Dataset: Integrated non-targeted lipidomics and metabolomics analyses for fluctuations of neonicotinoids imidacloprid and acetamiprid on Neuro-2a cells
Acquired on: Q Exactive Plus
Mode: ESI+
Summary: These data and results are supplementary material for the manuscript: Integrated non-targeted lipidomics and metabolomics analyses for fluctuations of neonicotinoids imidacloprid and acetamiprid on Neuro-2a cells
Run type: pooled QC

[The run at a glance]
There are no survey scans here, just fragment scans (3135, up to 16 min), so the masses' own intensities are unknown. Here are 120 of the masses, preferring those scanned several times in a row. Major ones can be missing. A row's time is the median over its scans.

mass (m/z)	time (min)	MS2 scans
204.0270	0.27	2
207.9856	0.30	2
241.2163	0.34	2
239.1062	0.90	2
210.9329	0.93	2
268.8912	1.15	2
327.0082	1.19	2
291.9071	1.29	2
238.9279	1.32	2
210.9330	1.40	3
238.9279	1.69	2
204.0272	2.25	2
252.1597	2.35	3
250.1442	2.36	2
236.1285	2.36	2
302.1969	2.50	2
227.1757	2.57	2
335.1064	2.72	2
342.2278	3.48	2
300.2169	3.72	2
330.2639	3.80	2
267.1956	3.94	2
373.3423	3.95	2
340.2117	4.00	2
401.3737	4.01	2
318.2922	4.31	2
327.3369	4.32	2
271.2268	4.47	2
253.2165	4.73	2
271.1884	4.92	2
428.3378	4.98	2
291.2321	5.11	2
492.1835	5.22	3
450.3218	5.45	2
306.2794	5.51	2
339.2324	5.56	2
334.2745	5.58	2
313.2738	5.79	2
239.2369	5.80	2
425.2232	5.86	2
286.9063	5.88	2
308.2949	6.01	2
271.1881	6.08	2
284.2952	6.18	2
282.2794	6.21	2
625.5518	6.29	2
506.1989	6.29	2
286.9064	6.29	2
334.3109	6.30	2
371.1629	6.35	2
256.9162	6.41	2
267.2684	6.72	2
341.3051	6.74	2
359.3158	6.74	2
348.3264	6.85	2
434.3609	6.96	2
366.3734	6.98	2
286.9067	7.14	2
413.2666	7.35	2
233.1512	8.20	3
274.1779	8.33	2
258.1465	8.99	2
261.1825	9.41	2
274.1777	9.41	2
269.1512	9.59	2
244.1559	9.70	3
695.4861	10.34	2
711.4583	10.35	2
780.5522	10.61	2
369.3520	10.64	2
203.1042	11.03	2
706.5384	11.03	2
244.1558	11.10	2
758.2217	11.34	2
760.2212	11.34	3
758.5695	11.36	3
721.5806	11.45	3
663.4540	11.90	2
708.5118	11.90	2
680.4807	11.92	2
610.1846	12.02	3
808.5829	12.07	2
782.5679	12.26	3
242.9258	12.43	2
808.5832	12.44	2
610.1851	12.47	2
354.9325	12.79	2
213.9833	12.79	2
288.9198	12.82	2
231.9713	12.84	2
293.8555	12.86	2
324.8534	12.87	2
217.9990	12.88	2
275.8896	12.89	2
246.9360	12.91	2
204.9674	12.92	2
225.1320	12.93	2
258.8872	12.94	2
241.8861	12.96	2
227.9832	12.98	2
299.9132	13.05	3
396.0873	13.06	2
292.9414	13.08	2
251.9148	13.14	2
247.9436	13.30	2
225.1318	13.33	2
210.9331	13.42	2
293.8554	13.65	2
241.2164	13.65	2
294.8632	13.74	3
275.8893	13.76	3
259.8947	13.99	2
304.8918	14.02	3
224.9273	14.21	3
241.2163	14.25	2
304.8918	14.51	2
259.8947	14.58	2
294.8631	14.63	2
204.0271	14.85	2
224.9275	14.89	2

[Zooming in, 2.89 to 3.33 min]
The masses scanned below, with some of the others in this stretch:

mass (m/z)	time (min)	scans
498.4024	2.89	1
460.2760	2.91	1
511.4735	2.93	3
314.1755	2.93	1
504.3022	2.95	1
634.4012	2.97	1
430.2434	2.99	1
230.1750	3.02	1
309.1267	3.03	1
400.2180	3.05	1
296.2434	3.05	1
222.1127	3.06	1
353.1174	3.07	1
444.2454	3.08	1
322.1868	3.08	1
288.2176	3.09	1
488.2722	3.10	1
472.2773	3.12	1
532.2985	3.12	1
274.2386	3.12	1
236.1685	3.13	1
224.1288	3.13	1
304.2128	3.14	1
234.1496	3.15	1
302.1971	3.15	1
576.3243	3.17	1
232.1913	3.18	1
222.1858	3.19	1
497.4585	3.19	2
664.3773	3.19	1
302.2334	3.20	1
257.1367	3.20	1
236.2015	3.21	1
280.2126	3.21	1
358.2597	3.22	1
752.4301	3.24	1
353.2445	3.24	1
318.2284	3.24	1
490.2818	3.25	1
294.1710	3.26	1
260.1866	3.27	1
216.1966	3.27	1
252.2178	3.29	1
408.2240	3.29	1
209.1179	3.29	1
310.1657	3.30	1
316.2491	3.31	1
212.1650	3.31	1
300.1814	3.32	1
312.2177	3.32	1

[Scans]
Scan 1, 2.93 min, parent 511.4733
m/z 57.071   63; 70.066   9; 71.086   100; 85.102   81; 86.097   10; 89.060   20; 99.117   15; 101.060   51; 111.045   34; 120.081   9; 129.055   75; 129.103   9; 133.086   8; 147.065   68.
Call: Ion formula C32H63O4+; adduct and structure open.
Assigned peaks:
  147.065 = C6H11O4+
  129.055 = C6H9O3+
  111.045 = C6H7O2+
  101.060 = C5H9O2+
  99.117 = C7H15+
  85.102 = C6H13+
  71.086 = C5H11+
  57.071 = C4H9+

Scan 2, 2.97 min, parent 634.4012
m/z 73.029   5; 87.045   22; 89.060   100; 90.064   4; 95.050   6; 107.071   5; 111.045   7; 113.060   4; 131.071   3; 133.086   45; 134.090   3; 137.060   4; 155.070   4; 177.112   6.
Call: C28H60NO14+; most likely C28H56O14 as [M+NH4]+. No structure assigned.
Structure candidates, most likely first:
  CC(C)(C)OC(=O)COCCOCCOCCOCCOCCOCCOCCOCCOCCOCCOCCO as [M+NH4]+ (10%)
  NCCOCCOCCOCCOCCOCCOCCOCCOCCOCCOCCOCCOCCOCCO as [M+H]+ (5%)
  C=COCCOCCOCCOCCOCCOCCOCCOCCOCCOCCOCCOCCOCCO as [M+NH4]+ (in silico) (5%)
  other (80%)
Assigned peaks:
  177.112 = C8H17O4+
  133.086 = C6H13O3+
  111.045 = C6H7O2+
  107.071 = C4H11O3+
  95.050 = C6H7O+
  89.060 = C4H9O2+
  87.045 = C4H7O2+
  73.029 = C3H5O2+

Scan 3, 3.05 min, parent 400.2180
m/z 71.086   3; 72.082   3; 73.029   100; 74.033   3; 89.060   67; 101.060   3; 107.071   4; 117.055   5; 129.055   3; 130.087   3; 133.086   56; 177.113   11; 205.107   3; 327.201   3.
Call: Ion formula probably C16H34NO10+.
Structure candidates for C16H30O10 [M+NH4]+, most likely first:
  O=C(O)CCOCCOCCOCCOCCOCCOCCC(=O)O (38%)
  O=COCCOCCOCCOCCOCCOCCOCCOC=O (in silico) (3%)
  other (59%)
Assigned peaks:
  177.113 = C8H17O4+
  133.086 = C6H13O3+
  117.055 = C5H9O3+
  107.071 = C4H11O3+
  89.060 = C4H9O2+
  73.029 = C3H5O2+

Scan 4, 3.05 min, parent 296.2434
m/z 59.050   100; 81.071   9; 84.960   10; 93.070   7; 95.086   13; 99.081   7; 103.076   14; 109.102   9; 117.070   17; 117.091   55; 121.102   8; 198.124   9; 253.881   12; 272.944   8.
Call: Ion formula probably C14H34NO5+.
Structure candidates for C14H30O5 [M+NH4]+, most likely first:
  CCOCC(C)OCC(C)OCC(C)OCC(C)O (6%)
  2-[2-[2-(2-ethoxypropoxy)propoxy]propoxy]propan-1-ol, CCOC(C)COC(C)COC(C)COC(C)CO (4%)
  other (90%)
Assigned peaks:
  121.102 = C9H13+
  117.091 = C6H13O2+
  117.070 = C9H9+
  109.102 = C8H13+
  103.076 = C5H11O2+
  99.081 = C6H11O+
  95.086 = C7H11+
  93.070 = C7H9+
  81.071 = C6H9+
  59.050 = C3H7O+

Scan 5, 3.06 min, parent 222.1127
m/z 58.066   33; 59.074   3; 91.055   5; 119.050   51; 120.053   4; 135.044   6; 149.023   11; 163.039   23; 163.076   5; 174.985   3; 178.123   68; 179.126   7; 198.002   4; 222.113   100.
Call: Ion formula C12H16NO3+; adduct and structure open.
Structure candidates for C12H16NO3 [M]+, most likely first:
  C[N+](C)(C)CC(=O)c1ccc(C(=O)O)cc1 (in silico) (9%)
  C[N+](C)(C)C(C(=O)O)C(=O)c1ccccc1 (in silico) (7%)
  other (84%)
Assigned peaks:
  222.113 = precursor
  178.123 = C11H16NO+ loss of CO2
  163.076 = C10H11O2+ loss of C2H5NO
  163.039 = C9H7O3+ loss of C3H9N
  149.023 = C8H5O3+ loss of C4H11N
  135.044 = C8H7O2+ loss of C4H9NO
  119.050 = C8H7O+ loss of C4H9NO2
  91.055 = C7H7+ loss of C5H9NO3
  58.066 = C3H8N+ loss of C9H8O3

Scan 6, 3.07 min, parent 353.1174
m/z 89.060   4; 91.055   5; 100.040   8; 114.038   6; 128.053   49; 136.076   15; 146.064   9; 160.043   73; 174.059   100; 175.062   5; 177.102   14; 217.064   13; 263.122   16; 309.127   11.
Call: [M+H]+ of C16H20N2O5S; best candidate, uncertain: Benzylpenicilloic acid, CC1(C)SC(C(NC(=O)Cc2ccccc2)C(=O)O)NC1C(=O)O. Likely class: Carboxylic acids and derivatives.
Structure candidates for C16H20N2O5S [M+H]+, most likely first:
  Benzylpenicilloic acid, CC1(C)SC(C(NC(=O)Cc2ccccc2)C(=O)O)NC1C(=O)O (68%)
  CC1(C)C(C(=O)O)N2C(=O)C(NC(=O)Cc3ccccc3)C2[SH]1O (7%)
  other (25%)
Assigned peaks:
  309.127 = C15H21N2O3S+ loss of CO2
  263.122 = C14H19N2OS+ loss of C2H2O4
  217.064 = C8H13N2O3S+ loss of C8H8O2
  177.102 = C10H13N2O+ loss of C6H8O4S
  174.059 = C7H12NO2S+ loss of C9H9NO3
  160.043 = C6H10NO2S+ loss of C10H11NO3
  146.064 = C6H12NOS+
  136.076 = C8H10NO+
  128.053 = C6H10NS+
  114.038 = C5H8NS+
  100.040 = C4H6NO2+
  91.055 = C7H7+
  89.060 = C4H9O2+

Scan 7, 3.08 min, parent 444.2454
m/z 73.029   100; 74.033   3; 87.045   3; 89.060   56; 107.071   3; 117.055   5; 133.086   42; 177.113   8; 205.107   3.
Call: C18H38NO11+; most likely C18H34O11 as [M+NH4]+. No structure assigned.
Structure candidates for C18H34O11 [M+NH4]+, most likely first:
  O=C(O)CCOCCOCCOCCOCCOCCOCCOCCC(=O)O (15%)
  O=COCCOCCOCCOCCOCCOCCOCCOCCOC=O (in silico) (14%)
  other (71%)
Assigned peaks:
  177.113 = C8H17O4+
  133.086 = C6H13O3+
  117.055 = C5H9O3+
  89.060 = C4H9O2+
  73.029 = C3H5O2+

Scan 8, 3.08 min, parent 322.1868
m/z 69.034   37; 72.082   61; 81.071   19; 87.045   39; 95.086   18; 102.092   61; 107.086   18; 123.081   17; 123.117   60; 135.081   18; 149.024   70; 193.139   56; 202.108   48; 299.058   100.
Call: Ion formula probably C14H28NO7+. The call may need more than this one scan.
Assigned peaks:
  202.108 = C9H16NO4+ loss of C5H12O3
  149.024 = C8H5O3+
  135.081 = C9H11O+
  123.117 = C9H15+ loss of C5H13NO7
  123.081 = C8H11O+
  107.086 = C8H11+
  95.086 = C7H11+
  87.045 = C4H7O2+
  81.071 = C6H9+
  69.034 = C4H5O+

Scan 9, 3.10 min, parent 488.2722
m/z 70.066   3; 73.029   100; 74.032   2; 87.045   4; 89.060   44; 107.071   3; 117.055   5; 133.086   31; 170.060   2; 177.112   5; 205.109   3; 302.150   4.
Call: Ion formula probably C20H42NO12+.
Structure candidates for C20H38O12 [M+NH4]+, most likely first:
  O=COCCOCCOCCOCCOCCOCCOCCOCCOCCOC=O (in silico) (12%)
  O=C(O)CCOCCOCCOCCOCCOCCOCCOCCOCCC(=O)O (7%)
  other (81%)
Assigned peaks:
  177.112 = C8H17O4+
  133.086 = C6H13O3+
  117.055 = C5H9O3+
  89.060 = C4H9O2+
  73.029 = C3H5O2+

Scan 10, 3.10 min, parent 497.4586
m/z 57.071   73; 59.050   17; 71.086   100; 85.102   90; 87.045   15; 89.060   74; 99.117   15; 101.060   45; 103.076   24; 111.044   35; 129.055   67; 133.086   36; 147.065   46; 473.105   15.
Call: Ion formula C31H61O4+; adduct and structure open. Likely class: Fatty Acyls.
Assigned peaks:
  147.065 = C6H11O4+
  129.055 = C6H9O3+
  111.044 = C6H7O2+
  103.076 = C5H11O2+
  101.060 = C5H9O2+
  99.117 = C7H15+
  87.045 = C4H7O2+
  85.102 = C6H13+
  71.086 = C5H11+
  59.050 = C3H7O+
  57.071 = C4H9+

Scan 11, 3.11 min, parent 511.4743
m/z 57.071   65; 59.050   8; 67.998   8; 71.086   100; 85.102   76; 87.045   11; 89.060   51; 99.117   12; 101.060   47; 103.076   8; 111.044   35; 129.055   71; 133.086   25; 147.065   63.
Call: Ion formula C32H63O4+; adduct and structure open. Likely class: Fatty Acyls.
Assigned peaks:
  147.065 = C6H11O4+
  129.055 = C6H9O3+
  111.044 = C6H7O2+
  103.076 = C5H11O2+
  101.060 = C5H9O2+
  99.117 = C7H15+
  87.045 = C4H7O2+
  85.102 = C6H13+
  71.086 = C5H11+
  59.050 = C3H7O+
  57.071 = C4H9+

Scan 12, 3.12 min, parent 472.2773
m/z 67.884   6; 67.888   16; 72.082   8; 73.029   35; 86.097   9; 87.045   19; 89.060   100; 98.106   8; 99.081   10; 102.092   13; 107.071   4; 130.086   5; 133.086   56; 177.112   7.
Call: By mass alone: 133.086 C6H13O3+, 130.086 C6H12NO2+, 102.092 C5H12NO+, 99.081 C6H11O+, 89.060 C4H9O2+, 87.045 C4H7O2+, 86.097 C5H12N+, 73.029 C3H5O2+, 72.082 C4H10N+. Commonly read as 133.086 (polyethylene glycol unit), 89.060 (polyethylene glycol unit), though other structures fit. Ranked ion formulas (unconfirmed): C20H42NO11+, score 0.10.

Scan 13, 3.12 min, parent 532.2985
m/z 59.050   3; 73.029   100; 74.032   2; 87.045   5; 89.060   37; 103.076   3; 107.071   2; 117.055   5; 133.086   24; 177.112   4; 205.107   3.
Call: Ion formula probably C22H46NO13+. A better scan would help confirm this.
Structure candidates for C22H42O13 [M+NH4]+, most likely first:
  O=C(O)CCOCCOCCOCCOCCOCCOCCOCCOCCOCCC(=O)O (10%)
  O=COCCOCCOCCOCCOCCOCCOCCOCCOCCOCCOC=O (in silico) (5%)
  other (85%)
Assigned peaks:
  133.086 = C6H13O3+
  117.055 = C5H9O3+
  89.060 = C4H9O2+
  87.045 = C4H7O2+
  73.029 = C3H5O2+

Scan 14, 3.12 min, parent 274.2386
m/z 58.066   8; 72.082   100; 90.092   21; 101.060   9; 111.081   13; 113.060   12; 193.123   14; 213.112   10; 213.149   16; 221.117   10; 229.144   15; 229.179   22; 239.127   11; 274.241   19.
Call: Ion formula probably C15H32NO3+.
Assigned peaks:
  274.241 = precursor
  113.060 = C6H9O2+
  111.081 = C7H11O+
  101.060 = C5H9O2+ loss of C10H23NO
  90.092 = C4H12NO+ loss of C11H20O2
  72.082 = C4H10N+
  58.066 = C3H8N+

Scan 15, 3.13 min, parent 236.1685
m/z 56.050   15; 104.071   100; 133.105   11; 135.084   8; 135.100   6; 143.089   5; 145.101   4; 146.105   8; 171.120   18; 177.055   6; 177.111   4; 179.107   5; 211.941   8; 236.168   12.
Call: By mass alone: 104.071 C4H10NO2+. Ranked ion formulas (unconfirmed): C11H26NO2S+, score 0.26.

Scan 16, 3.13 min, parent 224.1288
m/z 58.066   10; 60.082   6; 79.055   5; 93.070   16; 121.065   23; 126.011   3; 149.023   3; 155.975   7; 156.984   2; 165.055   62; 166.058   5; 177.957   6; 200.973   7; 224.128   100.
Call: Ion formula C12H18NO3+; adduct and structure open.
Assigned peaks:
  224.128 = precursor
  165.055 = C9H9O3+ loss of C3H9N
  121.065 = C8H9O+ loss of C4H9NO2
  93.070 = C7H9+ loss of C5H9NO3
  79.055 = C6H7+ loss of C6H11NO3
  60.082 = C3H10N+ loss of C9H8O3
  58.066 = C3H8N+ loss of C9H10O3

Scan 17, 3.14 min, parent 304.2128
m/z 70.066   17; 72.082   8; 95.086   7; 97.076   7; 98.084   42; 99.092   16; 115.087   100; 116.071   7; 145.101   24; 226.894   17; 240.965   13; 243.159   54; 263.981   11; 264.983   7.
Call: By mass alone: 116.071 C5H10NO2+, 115.087 C5H11N2O+, 99.092 C5H11N2+, 97.076 C5H9N2+, 95.086 C7H11+, 72.082 C4H10N+.

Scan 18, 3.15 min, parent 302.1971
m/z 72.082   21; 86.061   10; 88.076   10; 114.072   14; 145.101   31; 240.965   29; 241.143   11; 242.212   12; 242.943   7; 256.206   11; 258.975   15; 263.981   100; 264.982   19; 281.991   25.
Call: By mass alone: 88.076 C4H10NO+, 86.061 C4H8NO+, 72.082 C4H10N+.

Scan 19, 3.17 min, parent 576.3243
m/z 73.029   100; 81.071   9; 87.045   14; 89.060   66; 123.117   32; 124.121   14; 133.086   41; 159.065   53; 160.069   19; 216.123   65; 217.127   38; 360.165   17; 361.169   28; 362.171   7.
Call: Ion formula probably C24H50NO14+. A better scan would help confirm this.
Assigned peaks:
  216.123 = C10H18NO4+
  159.065 = C7H11O4+
  133.086 = C6H13O3+
  123.117 = C9H15+
  89.060 = C4H9O2+
  87.045 = C4H7O2+
  81.071 = C6H9+
  73.029 = C3H5O2+

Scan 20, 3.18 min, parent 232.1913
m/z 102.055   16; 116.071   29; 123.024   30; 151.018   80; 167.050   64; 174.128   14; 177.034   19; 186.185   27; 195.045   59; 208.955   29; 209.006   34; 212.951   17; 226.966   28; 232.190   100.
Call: Ion formula C12H26NO3+; adduct and structure open. A better scan would help confirm this. Much of the strong signal is not assigned to this ion.

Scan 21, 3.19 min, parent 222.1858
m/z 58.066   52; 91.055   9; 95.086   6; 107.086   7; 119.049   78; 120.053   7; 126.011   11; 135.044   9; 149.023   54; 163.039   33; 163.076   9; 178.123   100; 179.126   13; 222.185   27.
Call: Ion formula probably C14H24NO+. A better scan would help confirm this.
Assigned peaks:
  222.185 = precursor
  178.123 = C11H16NO+ loss of C3H8
  119.049 = C8H7O+
  107.086 = C8H11+ loss of C6H13NO
  95.086 = C7H11+ loss of C7H13NO
  91.055 = C7H7+ loss of C7H17NO
  58.066 = C3H8N+ loss of C11H16O

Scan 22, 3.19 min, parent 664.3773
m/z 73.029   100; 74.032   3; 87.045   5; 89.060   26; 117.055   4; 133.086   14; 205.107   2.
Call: C28H58NO16+; most likely C28H54O16 as [M+NH4]+. No structure assigned. Likely class: Carboxylic acids and derivatives.
Structure candidates for C28H54O16 [M+NH4]+, most likely first:
  O=C(O)CCOCCOCCOCCOCCOCCOCCOCCOCCOCCOCCOCCOCCC(=O)O (28%)
  O=COCCOCCOCCOCCOCCOCCOCCOCCOCCOCCOCCOCCOCCOC=O (in silico) (6%)
  other (66%)
Assigned peaks:
  133.086 = C6H13O3+
  117.055 = C5H9O3+
  89.060 = C4H9O2+
  87.045 = C4H7O2+
  73.029 = C3H5O2+

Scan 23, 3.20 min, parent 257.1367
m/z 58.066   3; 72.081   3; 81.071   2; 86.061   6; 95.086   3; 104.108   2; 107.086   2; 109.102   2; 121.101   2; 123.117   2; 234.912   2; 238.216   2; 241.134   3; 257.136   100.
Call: By mass alone: 123.117 C9H15+, 121.101 C9H13+, 107.086 C8H11+, 104.108 C5H14NO+, 95.086 C7H11+, 86.061 C4H8NO+, 81.071 C6H9+, 72.081 C4H10N+. Commonly read as 104.108 (choline), though other structures fit.

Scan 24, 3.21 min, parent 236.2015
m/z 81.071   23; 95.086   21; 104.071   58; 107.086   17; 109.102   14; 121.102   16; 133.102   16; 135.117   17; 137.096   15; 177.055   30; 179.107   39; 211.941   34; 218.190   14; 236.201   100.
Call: By mass alone: 137.096 C9H13O+, 135.117 C10H15+, 133.102 C10H13+, 121.102 C9H13+, 109.102 C8H13+, 107.086 C8H11+, 95.086 C7H11+, 81.071 C6H9+.

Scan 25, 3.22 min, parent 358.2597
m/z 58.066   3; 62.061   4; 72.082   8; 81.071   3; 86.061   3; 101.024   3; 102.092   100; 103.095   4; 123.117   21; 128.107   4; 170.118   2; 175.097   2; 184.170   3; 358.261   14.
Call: Ion formula probably C19H36NO5+.
Structure candidates for C19H35NO5 [M+H]+, most likely first:
  CCCCOC(=O)CCC(=O)OC1CC(C)(C)N(CCO)C(C)(C)C1 (in silico) (12%)
  other (88%)
Assigned peaks:
  358.261 = precursor
  123.117 = C9H15+
  102.092 = C5H12NO+
  72.082 = C4H10N+
  62.061 = C2H8NO+

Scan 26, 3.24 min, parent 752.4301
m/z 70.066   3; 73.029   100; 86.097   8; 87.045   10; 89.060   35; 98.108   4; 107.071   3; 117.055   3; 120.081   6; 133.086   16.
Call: By mass alone: 133.086 C6H13O3+, 120.081 C8H10N+, 89.060 C4H9O2+, 87.045 C4H7O2+, 86.097 C5H12N+, 73.029 C3H5O2+. Commonly read as 133.086 (polyethylene glycol unit), 89.060 (polyethylene glycol unit), though other structures fit.

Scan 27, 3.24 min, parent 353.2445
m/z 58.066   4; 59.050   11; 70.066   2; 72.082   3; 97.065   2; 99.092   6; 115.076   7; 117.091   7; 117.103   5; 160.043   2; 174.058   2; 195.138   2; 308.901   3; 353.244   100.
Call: By mass alone: 117.103 C5H13N2O+, 117.091 C6H13O2+, 115.076 C6H11O2+, 99.092 C5H11N2+, 97.065 C6H9O+, 72.082 C4H10N+.

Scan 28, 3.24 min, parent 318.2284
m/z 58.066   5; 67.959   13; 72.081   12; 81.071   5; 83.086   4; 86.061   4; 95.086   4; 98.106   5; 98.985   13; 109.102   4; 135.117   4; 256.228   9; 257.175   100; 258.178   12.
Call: Ion formula probably C16H32NO5+. The call may need more than this one scan.
Assigned peaks:
  257.175 = C14H25O4+ loss of C2H7NO
  256.228 = C15H30NO2+ loss of CH2O3
  109.102 = C8H13+
  95.086 = C7H11+
  81.071 = C6H9+

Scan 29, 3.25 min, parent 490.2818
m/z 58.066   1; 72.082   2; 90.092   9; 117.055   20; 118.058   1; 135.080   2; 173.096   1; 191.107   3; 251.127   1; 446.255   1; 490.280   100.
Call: By mass alone: 117.055 C5H9O3+, 90.092 C4H12NO+, 72.082 C4H10N+. Ranked ion formulas (unconfirmed): C27H40NO7+, score 0.09.

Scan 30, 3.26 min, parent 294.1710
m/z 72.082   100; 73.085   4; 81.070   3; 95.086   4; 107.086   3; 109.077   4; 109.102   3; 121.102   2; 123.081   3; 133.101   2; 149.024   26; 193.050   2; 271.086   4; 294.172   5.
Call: By mass alone: 72.082 C4H10N+. Ranked ion formulas (unconfirmed): C16H24NO4+, score 0.40.

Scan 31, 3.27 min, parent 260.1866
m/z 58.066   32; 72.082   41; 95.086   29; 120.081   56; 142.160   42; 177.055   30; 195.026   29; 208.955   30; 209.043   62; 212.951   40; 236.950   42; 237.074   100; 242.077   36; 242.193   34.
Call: By mass alone: 142.160 C9H20N+, 95.086 C7H11+, 72.082 C4H10N+.

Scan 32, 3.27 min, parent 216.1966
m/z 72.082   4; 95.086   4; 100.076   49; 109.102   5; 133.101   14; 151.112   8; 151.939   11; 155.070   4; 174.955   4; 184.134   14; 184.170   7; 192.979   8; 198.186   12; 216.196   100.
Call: Ion formula probably C12H26NO2+. A better scan would help confirm this.
Assigned peaks:
  216.196 = precursor
  198.186 = C12H24NO+ loss of H2O
  184.170 = C11H22NO+ loss of CH4O
  109.102 = C8H13+
  95.086 = C7H11+

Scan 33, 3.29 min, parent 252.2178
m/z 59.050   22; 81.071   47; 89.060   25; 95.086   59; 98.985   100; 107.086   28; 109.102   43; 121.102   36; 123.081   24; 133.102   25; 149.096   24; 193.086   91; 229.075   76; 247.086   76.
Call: Not annotated.

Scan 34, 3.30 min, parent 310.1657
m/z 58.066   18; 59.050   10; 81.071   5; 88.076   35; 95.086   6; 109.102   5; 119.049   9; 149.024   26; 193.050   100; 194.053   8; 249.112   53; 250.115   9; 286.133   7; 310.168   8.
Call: Ranked ion formulas (unconfirmed): C16H24NO5+, score 0.58. If C16H24NO5+: peaks explained: 249.112 C14H17O4+, 193.050 C10H9O4+, 149.024 C8H5O3+, 119.049 C8H7O+, 109.102 C8H13+, 95.086 C7H11+, 88.076 C4H10NO+, 81.071 C6H9+, 59.050 C3H7O+, 58.066 C3H8N+.

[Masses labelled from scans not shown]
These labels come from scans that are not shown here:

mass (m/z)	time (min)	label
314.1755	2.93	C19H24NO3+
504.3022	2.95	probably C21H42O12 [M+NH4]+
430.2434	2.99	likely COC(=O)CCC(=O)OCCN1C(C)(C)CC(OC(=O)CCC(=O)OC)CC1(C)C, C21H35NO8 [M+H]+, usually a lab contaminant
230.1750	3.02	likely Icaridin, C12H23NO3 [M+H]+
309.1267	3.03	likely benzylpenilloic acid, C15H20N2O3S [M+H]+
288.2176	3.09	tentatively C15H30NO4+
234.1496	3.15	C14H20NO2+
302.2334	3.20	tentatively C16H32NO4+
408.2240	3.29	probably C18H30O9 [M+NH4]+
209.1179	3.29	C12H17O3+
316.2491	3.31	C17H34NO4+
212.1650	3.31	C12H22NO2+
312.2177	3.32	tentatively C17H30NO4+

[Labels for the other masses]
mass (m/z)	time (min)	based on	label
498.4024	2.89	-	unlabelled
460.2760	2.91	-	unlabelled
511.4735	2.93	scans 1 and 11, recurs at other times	C32H63O4+ (perhaps background, or a peak's tail)
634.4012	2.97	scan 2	probably C28H56O14 [M+NH4]+
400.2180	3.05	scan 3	tentatively C16H34NO10+, in a PEG-type series, so probably a contaminant
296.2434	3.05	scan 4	tentatively C14H34NO5+
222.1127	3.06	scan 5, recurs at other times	C12H16NO3+ (perhaps background, or a peak's tail)
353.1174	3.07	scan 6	tentatively Benzylpenicilloic acid, C16H20N2O5S [M+H]+
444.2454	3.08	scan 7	probably C18H34O11 [M+NH4]+, in a PEG-type series, so probably a contaminant
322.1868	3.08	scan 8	tentatively C14H28NO7+
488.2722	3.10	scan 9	tentatively C20H42NO12+, in a PEG-type series, so probably a contaminant
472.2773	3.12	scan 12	unlabelled
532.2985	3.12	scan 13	tentatively C22H46NO13+, in a PEG-type series, so probably a contaminant
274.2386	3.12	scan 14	tentatively C15H32NO3+
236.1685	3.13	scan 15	unlabelled
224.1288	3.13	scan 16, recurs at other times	C12H18NO3+ (perhaps background, or a peak's tail)
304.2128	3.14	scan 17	unlabelled
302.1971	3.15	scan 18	unlabelled
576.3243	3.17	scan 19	tentatively C24H50NO14+, in a PEG-type series, so probably a contaminant
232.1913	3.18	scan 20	probably C12H26NO3+ (the spectrum may be mixed)
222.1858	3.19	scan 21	tentatively C14H24NO+
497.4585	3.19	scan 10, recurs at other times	C31H61O4+ (perhaps background, or a peak's tail)
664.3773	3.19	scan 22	probably C28H54O16 [M+NH4]+
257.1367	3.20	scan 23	unlabelled
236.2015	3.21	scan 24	unlabelled
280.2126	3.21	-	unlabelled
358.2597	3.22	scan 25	tentatively C19H36NO5+
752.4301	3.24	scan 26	unlabelled
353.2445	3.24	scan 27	unlabelled
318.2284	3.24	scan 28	tentatively C16H32NO5+
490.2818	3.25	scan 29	unlabelled
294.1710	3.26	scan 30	unlabelled
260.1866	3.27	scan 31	unlabelled
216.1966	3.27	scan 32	tentatively C12H26NO2+
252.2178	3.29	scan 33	unlabelled
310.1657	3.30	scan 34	unlabelled
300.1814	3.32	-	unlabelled